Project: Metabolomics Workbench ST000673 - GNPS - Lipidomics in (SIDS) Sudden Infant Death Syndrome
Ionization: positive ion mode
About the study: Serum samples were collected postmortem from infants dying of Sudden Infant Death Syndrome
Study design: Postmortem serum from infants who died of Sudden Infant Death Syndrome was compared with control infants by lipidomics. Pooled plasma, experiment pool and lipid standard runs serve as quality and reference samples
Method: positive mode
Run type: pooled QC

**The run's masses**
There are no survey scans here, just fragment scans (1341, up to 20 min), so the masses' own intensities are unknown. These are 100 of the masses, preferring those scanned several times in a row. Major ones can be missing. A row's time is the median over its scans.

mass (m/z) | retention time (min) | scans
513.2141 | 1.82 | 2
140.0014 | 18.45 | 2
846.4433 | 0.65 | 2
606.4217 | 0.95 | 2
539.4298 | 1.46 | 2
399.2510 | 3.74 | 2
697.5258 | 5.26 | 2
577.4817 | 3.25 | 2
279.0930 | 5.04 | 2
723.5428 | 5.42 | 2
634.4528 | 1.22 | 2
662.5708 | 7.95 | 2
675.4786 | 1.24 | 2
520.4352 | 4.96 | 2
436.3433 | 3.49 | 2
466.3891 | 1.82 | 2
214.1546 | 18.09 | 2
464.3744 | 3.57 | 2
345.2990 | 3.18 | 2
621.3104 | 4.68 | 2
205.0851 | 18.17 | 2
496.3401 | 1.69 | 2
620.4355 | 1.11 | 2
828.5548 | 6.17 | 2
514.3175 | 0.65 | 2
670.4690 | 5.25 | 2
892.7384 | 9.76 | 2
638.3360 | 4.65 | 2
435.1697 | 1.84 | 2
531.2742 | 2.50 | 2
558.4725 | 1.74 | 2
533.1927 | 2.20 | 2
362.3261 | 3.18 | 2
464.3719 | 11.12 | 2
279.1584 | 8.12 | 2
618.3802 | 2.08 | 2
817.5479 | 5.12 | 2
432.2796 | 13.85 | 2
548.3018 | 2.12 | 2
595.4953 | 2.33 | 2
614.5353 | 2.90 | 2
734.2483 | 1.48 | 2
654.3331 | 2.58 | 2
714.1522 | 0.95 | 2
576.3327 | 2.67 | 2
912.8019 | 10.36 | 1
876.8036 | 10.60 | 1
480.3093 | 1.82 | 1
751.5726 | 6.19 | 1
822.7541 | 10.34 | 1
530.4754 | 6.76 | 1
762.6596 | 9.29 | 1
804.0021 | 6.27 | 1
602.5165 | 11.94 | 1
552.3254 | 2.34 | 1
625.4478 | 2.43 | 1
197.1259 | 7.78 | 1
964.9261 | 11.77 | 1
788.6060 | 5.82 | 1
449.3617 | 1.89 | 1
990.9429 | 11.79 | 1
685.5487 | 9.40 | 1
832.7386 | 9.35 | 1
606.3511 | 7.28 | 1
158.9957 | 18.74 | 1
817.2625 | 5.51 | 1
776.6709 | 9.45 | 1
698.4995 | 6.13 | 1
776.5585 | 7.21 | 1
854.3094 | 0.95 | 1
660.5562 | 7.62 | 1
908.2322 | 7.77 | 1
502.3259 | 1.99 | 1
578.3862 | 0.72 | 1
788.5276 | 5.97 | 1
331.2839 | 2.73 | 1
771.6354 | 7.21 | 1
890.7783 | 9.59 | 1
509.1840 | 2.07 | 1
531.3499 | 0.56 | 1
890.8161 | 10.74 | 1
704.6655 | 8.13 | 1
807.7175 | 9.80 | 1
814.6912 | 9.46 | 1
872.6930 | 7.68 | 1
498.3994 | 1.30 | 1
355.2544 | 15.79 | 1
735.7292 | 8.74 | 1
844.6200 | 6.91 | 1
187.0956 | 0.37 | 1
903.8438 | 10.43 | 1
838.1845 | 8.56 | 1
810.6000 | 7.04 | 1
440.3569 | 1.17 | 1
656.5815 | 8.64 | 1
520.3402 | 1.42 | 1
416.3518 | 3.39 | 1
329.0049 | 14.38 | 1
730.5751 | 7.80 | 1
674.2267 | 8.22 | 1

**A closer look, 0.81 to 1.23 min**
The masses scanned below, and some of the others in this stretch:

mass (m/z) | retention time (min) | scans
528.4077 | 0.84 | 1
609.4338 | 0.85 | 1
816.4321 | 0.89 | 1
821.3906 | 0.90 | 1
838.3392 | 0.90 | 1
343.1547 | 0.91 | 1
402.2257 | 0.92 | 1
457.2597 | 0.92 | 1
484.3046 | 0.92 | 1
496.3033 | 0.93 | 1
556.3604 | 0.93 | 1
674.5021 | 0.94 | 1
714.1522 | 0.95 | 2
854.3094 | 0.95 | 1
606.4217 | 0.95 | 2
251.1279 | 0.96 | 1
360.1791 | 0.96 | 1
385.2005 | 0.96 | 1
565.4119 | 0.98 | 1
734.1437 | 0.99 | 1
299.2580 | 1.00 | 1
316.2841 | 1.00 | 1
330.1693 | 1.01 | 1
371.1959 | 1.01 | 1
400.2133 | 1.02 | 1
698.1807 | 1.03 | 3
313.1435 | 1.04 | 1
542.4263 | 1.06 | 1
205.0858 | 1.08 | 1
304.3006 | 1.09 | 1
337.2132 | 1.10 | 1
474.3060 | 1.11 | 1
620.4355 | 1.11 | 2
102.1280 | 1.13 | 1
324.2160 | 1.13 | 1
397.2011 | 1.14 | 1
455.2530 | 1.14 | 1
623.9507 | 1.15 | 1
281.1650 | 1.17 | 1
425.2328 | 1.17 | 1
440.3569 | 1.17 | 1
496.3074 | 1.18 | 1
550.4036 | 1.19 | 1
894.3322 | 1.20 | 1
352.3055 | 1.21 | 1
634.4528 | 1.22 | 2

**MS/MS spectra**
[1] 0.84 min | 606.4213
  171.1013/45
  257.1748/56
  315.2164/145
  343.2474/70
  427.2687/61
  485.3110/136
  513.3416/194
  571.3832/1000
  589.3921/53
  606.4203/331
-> Mass differences fit H2O + NH3 to 571.3832. Ion C31H60NO10+, likely [M+NH4]+ of C31H56O10; structure open.

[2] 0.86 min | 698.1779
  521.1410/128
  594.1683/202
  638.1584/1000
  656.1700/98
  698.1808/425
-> Mass differences fit C2H4O2 to 638.1584. Ranked ion formulas (unconfirmed): C26H36NO21+ 0.14.

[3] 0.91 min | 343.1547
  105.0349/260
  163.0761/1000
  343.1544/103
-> [M+H]+ of C20H22O5; best candidate, uncertain: Di(propylene glycol) dibenzoate, CC(COCC(C)OC(=O)c1ccccc1)OC(=O)c1ccccc1. Likely class: Benzene and substituted derivatives. A better scan would help confirm this.
Ranked candidates for C20H22O5 [M+H]+:
- Di(propylene glycol) dibenzoate, CC(COCC(C)OC(=O)c1ccccc1)OC(=O)c1ccccc1, p=0.57
- 2-(2-benzoyloxypropoxy)propyl benzoate, CC(COC(=O)c1ccccc1)OCC(C)OC(=O)c1ccccc1, p=0.10
- 3-(3-benzoyloxypropoxy)propyl benzoate, O=C(OCCCOCCCOC(=O)c1ccccc1)c1ccccc1, p=0.09
- 2-(1-benzoyloxypropan-2-yloxy)propyl benzoate, CC(COC(=O)c1ccccc1)OC(C)COC(=O)c1ccccc1, p=0.08
- something else, p=0.16

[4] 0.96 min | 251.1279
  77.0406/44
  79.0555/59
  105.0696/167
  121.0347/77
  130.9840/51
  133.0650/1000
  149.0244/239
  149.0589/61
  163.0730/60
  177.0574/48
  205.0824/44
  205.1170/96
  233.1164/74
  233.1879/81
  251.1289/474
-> Mass differences fit C6H10O4 to 105.0696. Ion C14H19O4+, likely [M+H]+ of C14H18O4; structure open. A better scan would help confirm this.
Ranked candidates for C14H18O4 [M+H]+:
- Diisopropyl phthalate, CC(C)OC(=O)c1ccccc1C(=O)OC(C)C, p=0.08
- Dipropyl phthalate, CCCOC(=O)c1ccccc1C(=O)OCCC, p=0.08
- something else, p=0.84

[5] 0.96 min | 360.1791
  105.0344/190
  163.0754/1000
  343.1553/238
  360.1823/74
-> Elutes with scan 3, and the two masses fit one molecule, C20H22O5, as [M+H]+ there and [M+NH4]+ here. Tentatively Di(propylene glycol) dibenzoate, CC(COCC(C)OC(=O)c1ccccc1)OC(=O)c1ccccc1 or a related isomer (C20H22O5, [M+NH4]+).
Ranked candidates for C20H22O5 [M+NH4]+:
- Di(propylene glycol) dibenzoate, CC(COCC(C)OC(=O)c1ccccc1)OC(=O)c1ccccc1, p=0.40
- 3-(3-benzoyloxypropoxy)propyl benzoate, O=C(OCCCOCCCOC(=O)c1ccccc1)c1ccccc1, p=0.08
- 2-(2-benzoyloxypropoxy)propyl benzoate, CC(COC(=O)c1ccccc1)OCC(C)OC(=O)c1ccccc1, p=0.04
- 2-(1-benzoyloxypropan-2-yloxy)propyl benzoate, CC(COC(=O)c1ccccc1)OC(C)COC(=O)c1ccccc1, p=0.03
- something else, p=0.45

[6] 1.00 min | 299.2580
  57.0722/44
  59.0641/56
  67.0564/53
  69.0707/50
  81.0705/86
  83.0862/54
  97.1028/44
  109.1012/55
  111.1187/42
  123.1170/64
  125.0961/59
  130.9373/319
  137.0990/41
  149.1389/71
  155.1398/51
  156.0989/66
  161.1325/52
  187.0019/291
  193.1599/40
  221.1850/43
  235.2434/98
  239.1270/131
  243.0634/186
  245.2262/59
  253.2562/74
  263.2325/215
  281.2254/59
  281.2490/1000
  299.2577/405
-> Mass differences fit H2O to 281.2490. Ion formula C18H35O3+; adduct and structure open. A better scan would help confirm this.

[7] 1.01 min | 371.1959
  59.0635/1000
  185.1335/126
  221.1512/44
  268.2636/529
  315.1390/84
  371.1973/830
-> Ion formula C21H27N2O4+; adduct and structure open. This ion alone may not settle the call.

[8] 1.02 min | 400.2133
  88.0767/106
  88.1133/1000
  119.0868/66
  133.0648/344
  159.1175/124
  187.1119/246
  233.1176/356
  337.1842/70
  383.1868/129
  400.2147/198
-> Mass differences fit NH3 to 383.1868. Tentative composition C23H30NO5+.

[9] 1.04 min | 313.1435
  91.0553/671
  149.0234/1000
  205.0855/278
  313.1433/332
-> Likely Benzyl butyl phthalate, CCCCOC(=O)c1ccccc1C(=O)OCc1ccccc1 or a close isomer (C19H20O4, [M+H]+). Likely class: Benzene and substituted derivatives.
Ranked candidates for C19H20O4 [M+H]+:
- Benzyl butyl phthalate, CCCCOC(=O)c1ccccc1C(=O)OCc1ccccc1, p=0.45
- something else, p=0.55

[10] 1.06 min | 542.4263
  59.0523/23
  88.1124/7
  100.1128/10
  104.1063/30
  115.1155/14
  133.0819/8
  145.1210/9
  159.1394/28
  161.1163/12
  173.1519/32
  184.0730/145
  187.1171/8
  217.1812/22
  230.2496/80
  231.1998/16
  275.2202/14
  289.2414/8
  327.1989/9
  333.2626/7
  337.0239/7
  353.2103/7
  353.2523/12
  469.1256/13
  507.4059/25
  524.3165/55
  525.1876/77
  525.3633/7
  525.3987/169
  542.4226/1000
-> Mass differences fit NH3 to 525.3987. By mass alone: 104.1063 C5H14NO+, 100.1128 C6H14N+.

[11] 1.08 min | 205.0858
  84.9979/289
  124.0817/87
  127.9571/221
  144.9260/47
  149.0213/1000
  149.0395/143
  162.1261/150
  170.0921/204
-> Ion formula C12H13O3+; adduct and structure open. A better scan would help confirm this. Some main peaks are unassigned, so the spectrum may be mixed.

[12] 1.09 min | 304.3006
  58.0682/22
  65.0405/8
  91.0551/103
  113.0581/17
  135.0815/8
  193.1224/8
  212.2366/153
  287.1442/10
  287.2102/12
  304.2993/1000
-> Likely Benzododecinium, CCCCCCCCCCCC[N+](C)(C)Cc1ccccc1 or a close isomer (C21H38N, [M]+). Likely class: Benzene and substituted derivatives. A better scan would help confirm this.

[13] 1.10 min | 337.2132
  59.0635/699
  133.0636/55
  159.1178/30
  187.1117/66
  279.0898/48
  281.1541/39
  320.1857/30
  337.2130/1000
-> Tentative composition C18H34KO3+. This ion alone may not settle the call.

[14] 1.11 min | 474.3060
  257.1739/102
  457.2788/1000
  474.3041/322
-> Mass differences fit NH3 to 457.2788. Ranked ion formulas (unconfirmed): C24H44NO8+ 0.88. Top candidate: [M+NH4]+ of C24H40O8.

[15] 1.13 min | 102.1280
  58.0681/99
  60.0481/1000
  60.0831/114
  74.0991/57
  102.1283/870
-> Tentative composition C6H16N+.

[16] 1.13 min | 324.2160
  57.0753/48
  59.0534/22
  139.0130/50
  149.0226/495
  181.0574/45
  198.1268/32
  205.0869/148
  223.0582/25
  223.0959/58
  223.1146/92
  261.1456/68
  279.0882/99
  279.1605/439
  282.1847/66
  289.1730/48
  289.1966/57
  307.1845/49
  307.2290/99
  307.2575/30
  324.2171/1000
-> Tentative composition C18H30NO4+. A better scan would help confirm this.

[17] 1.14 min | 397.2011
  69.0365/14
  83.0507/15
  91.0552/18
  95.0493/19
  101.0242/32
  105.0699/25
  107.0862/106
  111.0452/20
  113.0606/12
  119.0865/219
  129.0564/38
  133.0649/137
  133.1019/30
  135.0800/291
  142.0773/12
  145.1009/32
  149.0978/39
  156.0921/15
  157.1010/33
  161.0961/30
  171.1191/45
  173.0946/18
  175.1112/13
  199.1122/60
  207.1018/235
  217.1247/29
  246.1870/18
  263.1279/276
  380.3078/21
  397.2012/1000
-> Tentative composition C24H29O5+.
Ranked candidates for C24H30O6 [M+H-H2O]+:
- Dimethyldibenzylidene sorbitol, Cc1ccc(C2OC3COC(c4ccc(C)c(C)c4)OC3C(C(O)CO)O2)cc1C, p=0.10
- Cc1cc(C)cc(C2OC3COC(c4cc(C)cc(C)c4)OC3C(C(O)CO)O2)c1, p=0.03
- something else, p=0.87

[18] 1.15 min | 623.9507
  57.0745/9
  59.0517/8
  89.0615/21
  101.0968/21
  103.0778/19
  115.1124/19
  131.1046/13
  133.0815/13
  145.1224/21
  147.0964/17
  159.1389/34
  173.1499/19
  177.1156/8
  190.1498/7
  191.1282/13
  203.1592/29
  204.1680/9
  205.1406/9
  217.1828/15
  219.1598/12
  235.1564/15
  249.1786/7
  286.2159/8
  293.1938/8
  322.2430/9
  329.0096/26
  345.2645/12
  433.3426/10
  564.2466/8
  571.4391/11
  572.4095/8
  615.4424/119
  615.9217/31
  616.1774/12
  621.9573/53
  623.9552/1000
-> By mass alone: 159.1389 C9H19O2+, 115.1124 C7H15O+, 101.0968 C6H13O+.

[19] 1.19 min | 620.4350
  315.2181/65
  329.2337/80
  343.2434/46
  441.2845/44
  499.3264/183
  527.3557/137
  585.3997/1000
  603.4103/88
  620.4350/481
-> Mass differences fit H2O + NH3 to 585.3997.

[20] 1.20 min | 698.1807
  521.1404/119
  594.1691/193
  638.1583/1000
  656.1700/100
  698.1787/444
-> Mass differences fit C2H2O to 656.1700, C2H4O2 to 638.1583.

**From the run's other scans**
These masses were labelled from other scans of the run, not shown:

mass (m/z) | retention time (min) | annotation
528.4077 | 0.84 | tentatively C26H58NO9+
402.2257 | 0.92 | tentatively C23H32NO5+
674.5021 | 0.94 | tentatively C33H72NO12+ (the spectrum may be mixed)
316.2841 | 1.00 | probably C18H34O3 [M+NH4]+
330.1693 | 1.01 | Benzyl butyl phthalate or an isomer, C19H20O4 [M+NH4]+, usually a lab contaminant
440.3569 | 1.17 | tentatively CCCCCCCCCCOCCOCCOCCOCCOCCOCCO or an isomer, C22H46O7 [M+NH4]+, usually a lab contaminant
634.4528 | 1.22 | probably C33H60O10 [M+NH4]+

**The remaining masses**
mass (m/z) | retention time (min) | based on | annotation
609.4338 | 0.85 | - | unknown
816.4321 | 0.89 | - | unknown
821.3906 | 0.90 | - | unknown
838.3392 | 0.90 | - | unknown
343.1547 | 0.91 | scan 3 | tentatively Di(propylene glycol) dibenzoate, C20H22O5 [M+H]+, usually a lab contaminant
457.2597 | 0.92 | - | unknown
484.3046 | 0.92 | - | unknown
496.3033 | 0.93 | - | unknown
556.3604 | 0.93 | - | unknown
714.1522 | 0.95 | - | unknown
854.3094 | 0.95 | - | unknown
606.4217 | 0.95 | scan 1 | probably C31H56O10 [M+NH4]+
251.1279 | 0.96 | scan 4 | probably C14H18O4 [M+H]+
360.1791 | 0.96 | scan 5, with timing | probably [M+NH4]+ of the molecule that gives 343.1547 (tentatively Di(propylene glycol) dibenzoate), usually a lab contaminant
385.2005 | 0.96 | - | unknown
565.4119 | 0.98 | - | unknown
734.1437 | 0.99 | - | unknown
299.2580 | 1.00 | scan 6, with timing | probably [M+H]+ of the molecule that gives 316.2841 (C18H34O3)
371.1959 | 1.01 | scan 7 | probably C21H27N2O4+
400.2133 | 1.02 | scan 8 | tentatively C23H30NO5+
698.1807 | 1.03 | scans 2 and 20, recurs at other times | unknown (perhaps background, or a peak's tail)
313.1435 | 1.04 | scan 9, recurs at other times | likely Benzyl butyl phthalate or an isomer, C19H20O4 [M+H]+, usually a lab contaminant (perhaps background, or a peak's tail)
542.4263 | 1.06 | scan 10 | unknown
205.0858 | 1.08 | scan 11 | probably C12H13O3+ (the spectrum may be mixed)
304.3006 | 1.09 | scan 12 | likely Benzododecinium or an isomer, C21H38N [M]+, usually a lab contaminant
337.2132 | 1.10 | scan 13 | tentatively C18H34KO3+
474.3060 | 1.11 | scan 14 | unknown
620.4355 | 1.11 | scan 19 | unknown
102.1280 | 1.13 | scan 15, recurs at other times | tentatively C6H16N+ (perhaps background, or a peak's tail)
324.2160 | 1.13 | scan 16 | tentatively C18H30NO4+
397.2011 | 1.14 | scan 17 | tentatively C24H29O5+
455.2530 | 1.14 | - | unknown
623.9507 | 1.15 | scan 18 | unknown
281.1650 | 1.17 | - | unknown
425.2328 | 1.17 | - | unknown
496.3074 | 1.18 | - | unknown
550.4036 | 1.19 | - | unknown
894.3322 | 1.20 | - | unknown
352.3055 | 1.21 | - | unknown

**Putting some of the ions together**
- At 0.91 min, 2 masses probably come from one molecule, tentatively Di(propylene glycol) dibenzoate (C20H22O5), usually a lab contaminant: 343.1547 [M+H]+ and 360.1791 [M+NH4]+.
- At 1.00 min, 2 masses probably come from one molecule, C18H34O3: 316.2841 [M+NH4]+ and 299.2580 [M+H]+.